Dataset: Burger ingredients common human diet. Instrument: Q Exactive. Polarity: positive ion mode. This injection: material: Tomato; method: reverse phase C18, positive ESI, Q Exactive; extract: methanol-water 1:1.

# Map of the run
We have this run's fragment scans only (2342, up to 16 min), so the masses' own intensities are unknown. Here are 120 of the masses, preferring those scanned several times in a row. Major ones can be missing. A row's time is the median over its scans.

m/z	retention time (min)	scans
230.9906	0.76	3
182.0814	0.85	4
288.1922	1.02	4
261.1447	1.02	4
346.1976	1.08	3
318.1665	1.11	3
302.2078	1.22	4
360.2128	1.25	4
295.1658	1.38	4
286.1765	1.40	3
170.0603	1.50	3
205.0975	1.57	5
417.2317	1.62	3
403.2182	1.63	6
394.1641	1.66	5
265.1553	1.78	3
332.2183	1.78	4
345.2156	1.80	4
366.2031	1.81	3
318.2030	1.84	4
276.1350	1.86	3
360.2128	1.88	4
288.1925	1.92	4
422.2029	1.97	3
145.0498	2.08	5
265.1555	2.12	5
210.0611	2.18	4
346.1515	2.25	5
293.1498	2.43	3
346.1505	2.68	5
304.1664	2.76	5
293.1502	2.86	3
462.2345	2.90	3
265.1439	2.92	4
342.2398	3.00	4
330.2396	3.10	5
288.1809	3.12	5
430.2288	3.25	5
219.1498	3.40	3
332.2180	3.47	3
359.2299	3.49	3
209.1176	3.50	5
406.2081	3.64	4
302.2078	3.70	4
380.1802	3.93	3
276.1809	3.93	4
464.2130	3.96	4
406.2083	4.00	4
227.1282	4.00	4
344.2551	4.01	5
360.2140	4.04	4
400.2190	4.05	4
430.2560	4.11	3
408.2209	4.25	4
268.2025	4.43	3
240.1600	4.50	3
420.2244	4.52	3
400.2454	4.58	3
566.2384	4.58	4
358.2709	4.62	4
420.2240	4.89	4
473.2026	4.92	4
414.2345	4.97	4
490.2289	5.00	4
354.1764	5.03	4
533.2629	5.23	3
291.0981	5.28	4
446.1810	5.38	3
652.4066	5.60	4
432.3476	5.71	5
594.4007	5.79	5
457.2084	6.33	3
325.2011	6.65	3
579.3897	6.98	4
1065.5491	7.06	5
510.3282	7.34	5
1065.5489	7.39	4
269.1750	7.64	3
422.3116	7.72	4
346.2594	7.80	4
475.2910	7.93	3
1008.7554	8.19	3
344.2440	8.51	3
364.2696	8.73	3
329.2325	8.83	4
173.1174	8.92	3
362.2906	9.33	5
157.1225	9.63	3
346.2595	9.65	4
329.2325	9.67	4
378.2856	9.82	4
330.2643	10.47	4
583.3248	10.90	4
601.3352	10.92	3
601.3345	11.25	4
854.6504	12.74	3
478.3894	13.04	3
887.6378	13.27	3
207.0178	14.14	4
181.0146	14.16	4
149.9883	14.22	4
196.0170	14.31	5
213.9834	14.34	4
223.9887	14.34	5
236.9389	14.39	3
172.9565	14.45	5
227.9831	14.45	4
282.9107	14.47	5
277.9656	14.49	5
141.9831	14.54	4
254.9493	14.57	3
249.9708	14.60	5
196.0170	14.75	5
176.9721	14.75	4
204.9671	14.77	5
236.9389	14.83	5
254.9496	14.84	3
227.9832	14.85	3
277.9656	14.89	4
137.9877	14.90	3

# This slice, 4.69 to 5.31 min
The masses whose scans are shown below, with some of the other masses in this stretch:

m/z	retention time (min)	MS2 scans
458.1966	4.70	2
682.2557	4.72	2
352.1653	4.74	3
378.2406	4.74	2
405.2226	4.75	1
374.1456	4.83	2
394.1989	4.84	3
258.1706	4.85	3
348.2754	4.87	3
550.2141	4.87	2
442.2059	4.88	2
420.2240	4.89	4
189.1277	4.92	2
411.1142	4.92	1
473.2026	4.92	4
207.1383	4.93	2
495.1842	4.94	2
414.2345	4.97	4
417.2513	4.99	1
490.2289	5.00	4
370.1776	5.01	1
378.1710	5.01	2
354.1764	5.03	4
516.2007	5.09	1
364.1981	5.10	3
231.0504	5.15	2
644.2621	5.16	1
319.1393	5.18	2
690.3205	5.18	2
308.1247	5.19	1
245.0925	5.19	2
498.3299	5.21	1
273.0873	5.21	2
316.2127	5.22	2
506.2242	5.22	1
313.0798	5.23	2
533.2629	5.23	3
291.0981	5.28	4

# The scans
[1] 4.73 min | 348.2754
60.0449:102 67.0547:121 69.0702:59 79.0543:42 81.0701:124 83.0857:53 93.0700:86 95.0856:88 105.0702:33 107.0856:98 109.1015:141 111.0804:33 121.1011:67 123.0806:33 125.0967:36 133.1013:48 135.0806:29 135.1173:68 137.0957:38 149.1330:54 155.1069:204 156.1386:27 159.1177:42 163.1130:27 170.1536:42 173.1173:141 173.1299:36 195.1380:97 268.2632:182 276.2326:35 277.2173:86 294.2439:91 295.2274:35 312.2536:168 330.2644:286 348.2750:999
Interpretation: Likely formula C18H37NO5 ([M+H]+, ion C18H38NO5+).
Fragment ions: m/z 60.0449 C2H6NO+; m/z 67.0547 C5H7+; m/z 69.0702 C5H9+; m/z 79.0543 C6H7+; m/z 81.0701 C6H9+; m/z 83.0857 C6H11+; m/z 93.0700 C7H9+; m/z 95.0856 C7H11+; m/z 105.0702 C8H9+; m/z 107.0856 C8H11+; m/z 109.1015 C8H13+; m/z 111.0804 C7H11O+; m/z 121.1011 C9H13+; m/z 123.0806 C8H11O+; m/z 125.0967 C8H13O+; m/z 133.1013 C10H13+; m/z 135.0806 C9H11O+; m/z 135.1173 C10H15+; m/z 137.0957 C9H13O+; m/z 149.1330 C11H17+; m/z 155.1069 C9H15O2+; m/z 156.1386 C9H18NO+; m/z 159.1177 C12H15+; m/z 170.1536 C10H20NO+; m/z 173.1173 C9H17O3+; m/z 268.2632 C17H34NO+ (CH4O4 lost); m/z 276.2326 C18H30NO+; m/z 277.2173 C18H29O2+; m/z 294.2439 C18H32NO2+ (3 H2O lost); m/z 295.2274 C18H31O3+ (2 H2O + NH3 lost); m/z 312.2536 C18H34NO3+ (2 H2O lost); m/z 330.2644 C18H36NO4+ (H2O lost); m/z 348.2750 C18H38NO5+ precursor

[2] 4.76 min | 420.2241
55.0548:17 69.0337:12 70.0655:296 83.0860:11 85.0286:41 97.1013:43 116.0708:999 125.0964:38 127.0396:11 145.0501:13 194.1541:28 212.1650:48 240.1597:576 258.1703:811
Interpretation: Likely formula C19H33NO9 ([M+H]+, ion C19H34NO9+). Likely class: Fatty Acyls.
Fragment ions: m/z 70.0655 C4H8N+; m/z 85.0286 C4H5O2+; m/z 97.1013 C7H13+; m/z 116.0708 C5H10NO2+; m/z 212.1650 C12H22NO2+; m/z 240.1597 C13H22NO3+; m/z 258.1703 C13H24NO4+

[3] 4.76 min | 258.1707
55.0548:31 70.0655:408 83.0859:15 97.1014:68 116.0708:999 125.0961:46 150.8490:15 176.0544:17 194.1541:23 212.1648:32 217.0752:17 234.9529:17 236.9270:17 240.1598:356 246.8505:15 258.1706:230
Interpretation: Ion formula C13H24NO4+; adduct and structure open. Likely class: Carboxylic acids and derivatives.
Fragment ions: m/z 70.0655 C4H8N+; m/z 97.1014 C7H13+; m/z 116.0708 C5H10NO2+; m/z 125.0961 C8H13O+; m/z 240.1598 C13H22NO3+ (H2O lost); m/z 258.1706 C13H24NO4+ precursor

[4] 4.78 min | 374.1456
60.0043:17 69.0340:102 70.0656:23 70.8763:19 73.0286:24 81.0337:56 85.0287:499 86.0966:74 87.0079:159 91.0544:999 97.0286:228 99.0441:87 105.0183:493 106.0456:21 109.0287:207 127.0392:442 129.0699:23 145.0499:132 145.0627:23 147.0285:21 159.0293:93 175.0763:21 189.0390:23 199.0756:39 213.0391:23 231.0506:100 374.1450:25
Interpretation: Ion formula C16H24NO9+; adduct and structure open. Likely class: Organooxygen compounds.
Fragment ions: m/z 69.0340 C4H5O+; m/z 81.0337 C5H5O+; m/z 85.0287 C4H5O2+; m/z 87.0079 C3H3O3+; m/z 91.0544 C7H7+; m/z 97.0286 C5H5O2+; m/z 99.0441 C5H7O2+; m/z 105.0183 C3H5O4+; m/z 109.0287 C6H5O2+; m/z 127.0392 C6H7O3+; m/z 145.0499 C6H9O4+; m/z 159.0293 C6H7O5+; m/z 231.0506 C9H11O7+; m/z 374.1450 C16H24NO9+ precursor

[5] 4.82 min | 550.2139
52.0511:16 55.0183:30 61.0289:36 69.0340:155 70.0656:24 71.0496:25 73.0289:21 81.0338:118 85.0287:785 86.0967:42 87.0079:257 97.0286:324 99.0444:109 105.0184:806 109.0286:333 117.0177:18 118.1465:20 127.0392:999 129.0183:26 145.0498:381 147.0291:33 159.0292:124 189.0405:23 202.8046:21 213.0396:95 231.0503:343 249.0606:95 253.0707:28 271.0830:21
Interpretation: Likely formula C23H32O14 ([M+NH4]+, ion C23H36NO14+). Likely class: Organooxygen compounds.
Fragment ions: m/z 69.0340 C4H5O+; m/z 81.0338 C5H5O+; m/z 85.0287 C4H5O2+; m/z 87.0079 C3H3O3+; m/z 97.0286 C5H5O2+; m/z 99.0444 C5H7O2+; m/z 105.0184 C3H5O4+; m/z 109.0286 C6H5O2+; m/z 127.0392 C6H7O3+; m/z 145.0498 C6H9O4+; m/z 159.0292 C6H7O5+; m/z 213.0396 C9H9O6+; m/z 231.0503 C9H11O7+; m/z 249.0606 C9H13O8+

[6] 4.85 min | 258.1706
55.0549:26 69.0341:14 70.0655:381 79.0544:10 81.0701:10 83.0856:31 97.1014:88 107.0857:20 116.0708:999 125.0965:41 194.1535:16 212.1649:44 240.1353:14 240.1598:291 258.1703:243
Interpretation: Ion formula C13H24NO4+; adduct and structure open. Likely class: Carboxylic acids and derivatives.
Fragment ions: m/z 70.0655 C4H8N+; m/z 97.1014 C7H13+; m/z 116.0708 C5H10NO2+; m/z 125.0965 C8H13O+; m/z 212.1649 C12H22NO2+ (CH2O2 lost); m/z 240.1598 C13H22NO3+ (H2O lost); m/z 258.1703 C13H24NO4+ precursor

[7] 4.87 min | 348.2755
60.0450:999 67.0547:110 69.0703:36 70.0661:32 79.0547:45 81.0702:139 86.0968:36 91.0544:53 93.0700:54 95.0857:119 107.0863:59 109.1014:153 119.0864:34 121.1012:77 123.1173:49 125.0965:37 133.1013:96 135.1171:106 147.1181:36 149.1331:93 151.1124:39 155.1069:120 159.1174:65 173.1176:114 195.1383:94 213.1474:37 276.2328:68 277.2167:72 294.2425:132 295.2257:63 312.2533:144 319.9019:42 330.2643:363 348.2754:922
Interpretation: Likely formula C18H37NO5 ([M+H]+, ion C18H38NO5+).
Fragment ions: m/z 60.0450 C2H6NO+; m/z 67.0547 C5H7+; m/z 79.0547 C6H7+; m/z 81.0702 C6H9+; m/z 91.0544 C7H7+; m/z 93.0700 C7H9+; m/z 95.0857 C7H11+; m/z 107.0863 C8H11+; m/z 109.1014 C8H13+; m/z 121.1012 C9H13+; m/z 123.1173 C9H15+; m/z 133.1013 C10H13+; m/z 135.1171 C10H15+; m/z 149.1331 C11H17+; m/z 155.1069 C9H15O2+; m/z 159.1174 C12H15+; m/z 173.1176 C9H17O3+; m/z 276.2328 C18H30NO+; m/z 277.2167 C18H29O2+; m/z 294.2425 C18H32NO2+ (3 H2O lost); m/z 312.2533 C18H34NO3+ (2 H2O lost); m/z 330.2643 C18H36NO4+ (H2O lost); m/z 348.2754 C18H38NO5+ precursor

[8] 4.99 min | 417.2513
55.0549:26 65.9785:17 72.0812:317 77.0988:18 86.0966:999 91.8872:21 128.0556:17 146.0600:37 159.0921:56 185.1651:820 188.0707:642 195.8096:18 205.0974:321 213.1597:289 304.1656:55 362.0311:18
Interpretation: [M+H]+ of C22H32N4O4; a weak lead is CCC(C)C(N)C(=O)NC(C(=O)NC(Cc1c[nH]c2ccccc12)C(=O)O)C(C)C or something close to it. Likely class: Polypeptides.
Structure candidates for C22H32N4O4 [M+H]+, most likely first: CCC(C)C(N)C(=O)NC(C(=O)NC(Cc1c[nH]c2ccccc12)C(=O)O)C(C)C, p=15%; CCC(C)C(NC(=O)C(N)C(C)C)C(=O)NC(Cc1c[nH]c2ccccc12)C(=O)O, p=8%; CC(C)CC(N)C(=O)NC(C(=O)NC(Cc1c[nH]c2ccccc12)C(=O)O)C(C)C, p=8%; none of these, p=69%
Fragment ions: m/z 72.0812 C4H10N+; m/z 86.0966 C5H12N+; m/z 159.0921 C10H11N2+; m/z 185.1651 C10H21N2O+; m/z 188.0707 C11H10NO2+; m/z 205.0974 C11H13N2O2+; m/z 213.1597 C11H21N2O2+; m/z 304.1656 C16H22N3O3+

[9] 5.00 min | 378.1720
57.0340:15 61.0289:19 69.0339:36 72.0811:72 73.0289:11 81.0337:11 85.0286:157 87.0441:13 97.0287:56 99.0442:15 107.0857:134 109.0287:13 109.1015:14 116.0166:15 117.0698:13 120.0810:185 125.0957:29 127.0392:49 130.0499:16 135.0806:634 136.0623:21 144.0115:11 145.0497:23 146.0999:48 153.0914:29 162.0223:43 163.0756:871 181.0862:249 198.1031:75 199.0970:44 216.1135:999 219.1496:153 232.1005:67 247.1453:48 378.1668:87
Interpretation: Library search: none. No formula scored well. By mass alone: 135.0806 C9H11O+, 120.0810 C8H10N+, 107.0857 C8H11+, 97.0287 C5H5O2+, 85.0286 C4H5O2+, 72.0811 C4H10N+.

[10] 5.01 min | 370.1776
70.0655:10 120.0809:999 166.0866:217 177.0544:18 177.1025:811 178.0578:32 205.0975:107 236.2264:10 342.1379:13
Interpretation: [M+H]+ of C20H23N3O4; a weak lead is Gly-Phe-Phe, NCC(=O)NC(Cc1ccccc1)C(=O)NC(Cc1ccccc1)C(=O)O or something close to it. Likely class: Carboxylic acids and derivatives.
Fragment ions: m/z 120.0809 C8H10N+; m/z 166.0866 C9H12NO2+; m/z 177.1025 C10H13N2O+; m/z 205.0975 C11H13N2O2+

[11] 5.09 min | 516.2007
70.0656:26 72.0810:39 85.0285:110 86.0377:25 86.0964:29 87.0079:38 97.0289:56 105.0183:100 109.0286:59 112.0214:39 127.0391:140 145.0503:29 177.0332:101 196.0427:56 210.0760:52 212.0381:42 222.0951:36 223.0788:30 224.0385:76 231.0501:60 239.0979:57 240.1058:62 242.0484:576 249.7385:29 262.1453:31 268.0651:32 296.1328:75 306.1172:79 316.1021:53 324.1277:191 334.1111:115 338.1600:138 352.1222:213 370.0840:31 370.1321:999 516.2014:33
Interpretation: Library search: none. No formula scored well. By mass alone: 127.0391 C6H7O3+, 109.0286 C6H5O2+, 105.0183 C3H5O4+, 97.0289 C5H5O2+, 85.0285 C4H5O2+.

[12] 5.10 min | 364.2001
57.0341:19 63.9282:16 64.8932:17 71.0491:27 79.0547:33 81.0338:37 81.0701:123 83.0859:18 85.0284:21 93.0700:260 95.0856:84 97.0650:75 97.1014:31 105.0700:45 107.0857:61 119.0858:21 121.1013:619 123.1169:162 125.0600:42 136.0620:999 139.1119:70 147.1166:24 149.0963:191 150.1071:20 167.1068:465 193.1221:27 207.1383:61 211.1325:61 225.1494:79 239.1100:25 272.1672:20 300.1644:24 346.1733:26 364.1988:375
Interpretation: Likely formula C17H25N5O4 ([M+H]+, ion C17H26N5O4+).
Fragment ions: m/z 81.0701 C6H9+; m/z 93.0700 C7H9+; m/z 95.0856 C7H11+; m/z 97.0650 C6H9O+; m/z 105.0700 C8H9+; m/z 107.0857 C8H11+; m/z 121.1013 C9H13+; m/z 123.1169 C9H15+; m/z 125.0600 C7H9O2+; m/z 136.0620 C5H6N5+; m/z 139.1119 C9H15O+; m/z 149.0963 C10H13O+; m/z 167.1068 C10H15O2+; m/z 207.1383 C13H19O2+; m/z 211.1325 C12H19O3+; m/z 225.1494 C13H21O3+; m/z 364.1988 C17H26N5O4+ precursor

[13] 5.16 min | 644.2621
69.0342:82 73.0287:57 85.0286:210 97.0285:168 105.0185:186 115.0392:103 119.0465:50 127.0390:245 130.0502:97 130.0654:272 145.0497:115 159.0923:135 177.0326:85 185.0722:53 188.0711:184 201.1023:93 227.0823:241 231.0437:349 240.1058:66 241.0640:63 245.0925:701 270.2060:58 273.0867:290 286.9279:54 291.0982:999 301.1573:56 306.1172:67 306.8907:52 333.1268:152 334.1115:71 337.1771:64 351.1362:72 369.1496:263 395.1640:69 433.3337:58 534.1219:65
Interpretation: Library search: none. No formula scored well. By mass alone: 159.0923 C10H11N2+, 145.0497 C6H9O4+, 130.0654 C9H8N+, 130.0502 C5H8NO3+, 127.0390 C6H7O3+, 115.0392 C5H7O3+, 105.0185 C3H5O4+, 97.0285 C5H5O2+, 85.0286 C4H5O2+, 73.0287 C3H5O2+, 69.0342 C4H5O+.

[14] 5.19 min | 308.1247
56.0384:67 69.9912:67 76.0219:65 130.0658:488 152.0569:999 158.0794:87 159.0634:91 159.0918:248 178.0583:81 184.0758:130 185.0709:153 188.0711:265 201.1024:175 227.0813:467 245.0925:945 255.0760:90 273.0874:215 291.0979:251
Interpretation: Ion formula C14H18N3O5+; adduct and structure open. Likely class: Carboxylic acids and derivatives.
Fragment ions: m/z 130.0658 C9H8N+; m/z 159.0918 C10H11N2+; m/z 184.0758 C12H10NO+; m/z 185.0709 C11H9N2O+; m/z 188.0711 C11H10NO2+; m/z 201.1024 C12H13N2O+; m/z 227.0813 C13H11N2O2+; m/z 245.0925 C13H13N2O3+ (CH5NO2 lost); m/z 255.0760 C14H11N2O3+ (2 H2O + NH3 lost); m/z 273.0874 C14H13N2O4+ (H2O + NH3 lost); m/z 291.0979 C14H15N2O5+ (NH3 lost)

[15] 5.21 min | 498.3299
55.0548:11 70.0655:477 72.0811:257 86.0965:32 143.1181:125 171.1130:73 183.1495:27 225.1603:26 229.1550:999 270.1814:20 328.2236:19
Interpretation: [M+H]+ of C24H43N5O6; a weak lead is CCC(C)C(N)C(=O)NC(C(=O)N1CCCC1C(=O)NC(C(=O)NC(C)C(=O)O)C(C)C)C(C)C or something close to it. Likely class: Polypeptides.
Fragment ions: m/z 70.0655 C4H8N+; m/z 72.0811 C4H10N+; m/z 143.1181 C7H15N2O+; m/z 171.1130 C8H15N2O2+; m/z 229.1550 C11H21N2O3+

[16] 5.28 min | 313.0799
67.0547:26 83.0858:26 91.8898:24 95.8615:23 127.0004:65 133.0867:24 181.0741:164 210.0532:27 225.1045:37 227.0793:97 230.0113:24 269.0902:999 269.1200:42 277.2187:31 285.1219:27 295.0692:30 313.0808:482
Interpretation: [M+Na]+ of C14H14N2O5; best candidate, uncertain: Malonyltryptophan, O=C(O)CC(=O)NC(Cc1c[nH]c2ccccc12)C(=O)O. Likely class: Carboxylic acids and derivatives.
Structure candidates for C14H14N2O5 [M+Na]+, most likely first: Malonyltryptophan, O=C(O)CC(=O)NC(Cc1c[nH]c2ccccc12)C(=O)O, p=61%; none of these, p=39%
Fragment ions: m/z 127.0004 C3H4NaO4+; m/z 181.0741 C10H10N2Na+; m/z 227.0793 C11H12N2NaO2+ (C3H2O3 lost); m/z 269.0902 C13H14N2NaO3+ (CO2 lost); m/z 313.0808 C14H14N2NaO5+ precursor

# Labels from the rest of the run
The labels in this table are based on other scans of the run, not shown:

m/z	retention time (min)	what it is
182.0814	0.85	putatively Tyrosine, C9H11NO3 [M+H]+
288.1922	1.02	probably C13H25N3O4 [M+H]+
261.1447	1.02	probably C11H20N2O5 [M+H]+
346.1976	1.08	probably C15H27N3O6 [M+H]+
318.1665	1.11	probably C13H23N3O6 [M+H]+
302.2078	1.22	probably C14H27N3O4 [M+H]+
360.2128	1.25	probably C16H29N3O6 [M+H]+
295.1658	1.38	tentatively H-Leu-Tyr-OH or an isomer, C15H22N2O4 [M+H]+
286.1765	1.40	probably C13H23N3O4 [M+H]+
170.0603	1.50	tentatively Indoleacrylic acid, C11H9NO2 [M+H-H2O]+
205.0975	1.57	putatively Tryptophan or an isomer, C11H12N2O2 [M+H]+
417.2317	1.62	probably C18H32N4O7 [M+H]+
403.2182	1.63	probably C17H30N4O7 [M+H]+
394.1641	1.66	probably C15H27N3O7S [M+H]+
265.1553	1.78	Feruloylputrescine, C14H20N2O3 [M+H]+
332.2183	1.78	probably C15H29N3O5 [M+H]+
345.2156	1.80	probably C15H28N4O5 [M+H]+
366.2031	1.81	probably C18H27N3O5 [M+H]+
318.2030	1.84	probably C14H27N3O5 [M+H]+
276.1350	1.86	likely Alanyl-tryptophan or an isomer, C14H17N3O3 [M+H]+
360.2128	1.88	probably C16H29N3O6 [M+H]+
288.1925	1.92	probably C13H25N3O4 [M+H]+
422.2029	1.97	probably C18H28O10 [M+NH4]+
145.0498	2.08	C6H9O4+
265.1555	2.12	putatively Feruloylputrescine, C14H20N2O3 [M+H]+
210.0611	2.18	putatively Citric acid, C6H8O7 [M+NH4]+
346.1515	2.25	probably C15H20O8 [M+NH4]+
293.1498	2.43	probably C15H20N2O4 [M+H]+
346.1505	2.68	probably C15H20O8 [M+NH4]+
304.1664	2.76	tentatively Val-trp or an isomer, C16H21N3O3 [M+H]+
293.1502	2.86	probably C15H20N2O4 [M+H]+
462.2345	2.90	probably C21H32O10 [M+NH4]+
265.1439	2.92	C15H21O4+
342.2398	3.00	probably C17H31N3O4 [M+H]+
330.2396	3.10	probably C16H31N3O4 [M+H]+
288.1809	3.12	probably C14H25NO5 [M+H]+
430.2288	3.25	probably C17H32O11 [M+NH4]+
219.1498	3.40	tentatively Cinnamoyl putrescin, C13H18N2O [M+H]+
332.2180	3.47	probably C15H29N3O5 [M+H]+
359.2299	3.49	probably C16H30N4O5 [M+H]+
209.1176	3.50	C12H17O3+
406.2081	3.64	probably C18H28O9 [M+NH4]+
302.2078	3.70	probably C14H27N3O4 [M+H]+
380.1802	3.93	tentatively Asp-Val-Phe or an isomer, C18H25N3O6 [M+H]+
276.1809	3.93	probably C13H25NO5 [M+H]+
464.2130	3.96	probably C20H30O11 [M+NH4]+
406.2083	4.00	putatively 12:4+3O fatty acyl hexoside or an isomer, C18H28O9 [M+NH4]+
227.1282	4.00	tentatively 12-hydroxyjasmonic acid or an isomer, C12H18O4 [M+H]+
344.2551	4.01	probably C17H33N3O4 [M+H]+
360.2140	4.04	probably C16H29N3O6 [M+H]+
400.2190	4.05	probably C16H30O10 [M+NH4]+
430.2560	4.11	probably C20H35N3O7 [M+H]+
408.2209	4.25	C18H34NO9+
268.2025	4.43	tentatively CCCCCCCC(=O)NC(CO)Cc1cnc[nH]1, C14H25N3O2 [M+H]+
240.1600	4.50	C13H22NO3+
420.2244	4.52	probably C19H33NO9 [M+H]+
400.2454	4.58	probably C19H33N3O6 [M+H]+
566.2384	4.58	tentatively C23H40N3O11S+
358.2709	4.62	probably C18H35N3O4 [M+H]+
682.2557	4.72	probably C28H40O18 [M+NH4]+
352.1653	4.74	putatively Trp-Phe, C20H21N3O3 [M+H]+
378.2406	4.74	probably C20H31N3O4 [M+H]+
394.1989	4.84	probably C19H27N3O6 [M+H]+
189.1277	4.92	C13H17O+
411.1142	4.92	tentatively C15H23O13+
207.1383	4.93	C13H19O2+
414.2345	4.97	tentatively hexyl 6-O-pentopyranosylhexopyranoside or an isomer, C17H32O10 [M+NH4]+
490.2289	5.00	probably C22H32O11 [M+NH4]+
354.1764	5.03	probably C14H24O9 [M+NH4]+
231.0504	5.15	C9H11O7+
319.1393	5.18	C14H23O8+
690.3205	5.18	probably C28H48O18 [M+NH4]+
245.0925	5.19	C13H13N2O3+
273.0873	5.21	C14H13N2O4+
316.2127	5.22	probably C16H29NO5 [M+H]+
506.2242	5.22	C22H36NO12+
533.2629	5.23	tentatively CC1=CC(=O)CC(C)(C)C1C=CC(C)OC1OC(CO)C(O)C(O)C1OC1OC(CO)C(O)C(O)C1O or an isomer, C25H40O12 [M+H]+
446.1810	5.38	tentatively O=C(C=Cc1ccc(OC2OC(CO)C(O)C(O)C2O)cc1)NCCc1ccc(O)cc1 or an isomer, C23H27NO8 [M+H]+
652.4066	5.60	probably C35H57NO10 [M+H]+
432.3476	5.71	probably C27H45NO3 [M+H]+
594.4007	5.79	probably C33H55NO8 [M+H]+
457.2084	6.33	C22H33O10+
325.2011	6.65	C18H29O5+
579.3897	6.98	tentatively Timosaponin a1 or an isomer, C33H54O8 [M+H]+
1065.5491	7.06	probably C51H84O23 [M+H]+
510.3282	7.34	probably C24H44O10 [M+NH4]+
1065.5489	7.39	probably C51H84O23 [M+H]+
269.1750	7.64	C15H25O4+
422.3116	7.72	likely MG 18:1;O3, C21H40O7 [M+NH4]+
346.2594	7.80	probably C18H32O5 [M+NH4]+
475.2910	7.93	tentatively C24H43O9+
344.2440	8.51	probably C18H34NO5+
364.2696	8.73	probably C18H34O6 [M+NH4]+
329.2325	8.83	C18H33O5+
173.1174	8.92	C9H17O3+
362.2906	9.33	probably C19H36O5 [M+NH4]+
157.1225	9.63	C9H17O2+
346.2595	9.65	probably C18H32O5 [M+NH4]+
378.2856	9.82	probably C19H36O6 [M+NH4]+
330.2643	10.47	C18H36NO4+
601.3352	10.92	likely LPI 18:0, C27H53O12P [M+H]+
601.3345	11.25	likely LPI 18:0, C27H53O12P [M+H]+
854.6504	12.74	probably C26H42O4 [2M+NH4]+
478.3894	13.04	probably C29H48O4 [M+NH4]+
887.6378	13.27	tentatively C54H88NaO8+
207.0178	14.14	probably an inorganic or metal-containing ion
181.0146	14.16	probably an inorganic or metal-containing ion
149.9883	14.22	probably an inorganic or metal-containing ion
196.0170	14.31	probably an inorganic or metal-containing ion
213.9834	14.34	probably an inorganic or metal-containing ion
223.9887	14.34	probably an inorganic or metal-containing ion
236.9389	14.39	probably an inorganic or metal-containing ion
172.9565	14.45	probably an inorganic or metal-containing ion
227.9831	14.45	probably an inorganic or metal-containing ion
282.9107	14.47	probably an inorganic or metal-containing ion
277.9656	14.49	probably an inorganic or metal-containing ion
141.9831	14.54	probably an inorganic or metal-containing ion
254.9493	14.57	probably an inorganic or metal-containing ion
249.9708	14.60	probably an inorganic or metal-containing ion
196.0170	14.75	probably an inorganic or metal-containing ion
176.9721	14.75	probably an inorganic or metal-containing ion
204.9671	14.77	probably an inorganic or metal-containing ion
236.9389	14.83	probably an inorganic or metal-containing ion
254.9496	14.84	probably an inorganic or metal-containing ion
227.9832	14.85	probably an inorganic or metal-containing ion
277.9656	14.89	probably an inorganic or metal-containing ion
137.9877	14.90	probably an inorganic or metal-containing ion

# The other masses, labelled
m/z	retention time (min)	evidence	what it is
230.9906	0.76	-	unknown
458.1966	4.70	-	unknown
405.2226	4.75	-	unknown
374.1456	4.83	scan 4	C16H24NO9+
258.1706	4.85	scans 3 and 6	C13H24NO4+
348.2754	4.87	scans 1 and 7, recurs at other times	probably C18H37NO5 [M+H]+ (perhaps background, or a peak's tail)
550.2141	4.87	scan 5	probably C23H32O14 [M+NH4]+
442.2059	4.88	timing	probably [M+Na]+ of the molecule that gives 420.2240 (C19H33NO9)
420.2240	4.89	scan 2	probably C19H33NO9 [M+H]+
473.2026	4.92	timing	probably [M+H]+ of the molecule that gives 490.2289 (C22H32O11)
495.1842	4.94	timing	probably [M+Na]+ of the molecule that gives 490.2289 (C22H32O11)
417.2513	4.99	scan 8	tentatively CCC(C)C(N)C(=O)NC(C(=O)NC(Cc1c[nH]c2ccccc12)C(=O)O)C(C)C or an isomer, C22H32N4O4 [M+H]+
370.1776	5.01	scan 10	tentatively Gly-Phe-Phe or an isomer, C20H23N3O4 [M+H]+
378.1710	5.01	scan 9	unknown
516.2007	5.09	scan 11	unknown
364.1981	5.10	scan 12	probably C17H25N5O4 [M+H]+
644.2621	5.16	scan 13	unknown
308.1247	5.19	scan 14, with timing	probably [M+NH4]+ of the molecule that gives 313.0798 (tentatively Malonyltryptophan)
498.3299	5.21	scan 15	tentatively CCC(C)C(N)C(=O)NC(C(=O)N1CCCC1C(=O)NC(C(=O)NC(C)C(=O)O)C(C)C)C(C)C or an isomer, C24H43N5O6 [M+H]+
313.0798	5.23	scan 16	tentatively Malonyltryptophan, C14H14N2O5 [M+Na]+
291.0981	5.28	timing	probably [M+H]+ of the molecule that gives 313.0798 (tentatively Malonyltryptophan)
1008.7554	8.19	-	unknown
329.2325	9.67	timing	probably [M+H]+ of the molecule that gives 346.2595 (C18H32O5)
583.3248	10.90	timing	probably [M+H-H2O]+ of the molecule that gives 601.3352 (likely LPI 18:0)

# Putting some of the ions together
- At 4.89 min, 2 masses probably come from one molecule, C19H33NO9: 420.2240 [M+H]+ and 442.2059 [M+Na]+.
- At 5.00 min, 3 masses probably come from one molecule, C22H32O11: 490.2289 [M+NH4]+, 473.2026 [M+H]+ and 495.1842 [M+Na]+.
- At 5.23 min, 3 masses probably come from one molecule, tentatively Malonyltryptophan (C14H14N2O5): 313.0798 [M+Na]+, 291.0981 [M+H]+ and 308.1247 [M+NH4]+.
- At 9.65 min, 2 masses probably come from one molecule, C18H32O5: 346.2595 [M+NH4]+ and 329.2325 [M+H]+.
- At 10.92 min, 2 masses probably come from one molecule, likely LPI 18:0 (C27H53O12P): 601.3352 [M+H]+ and 583.3248 [M+H-H2O]+.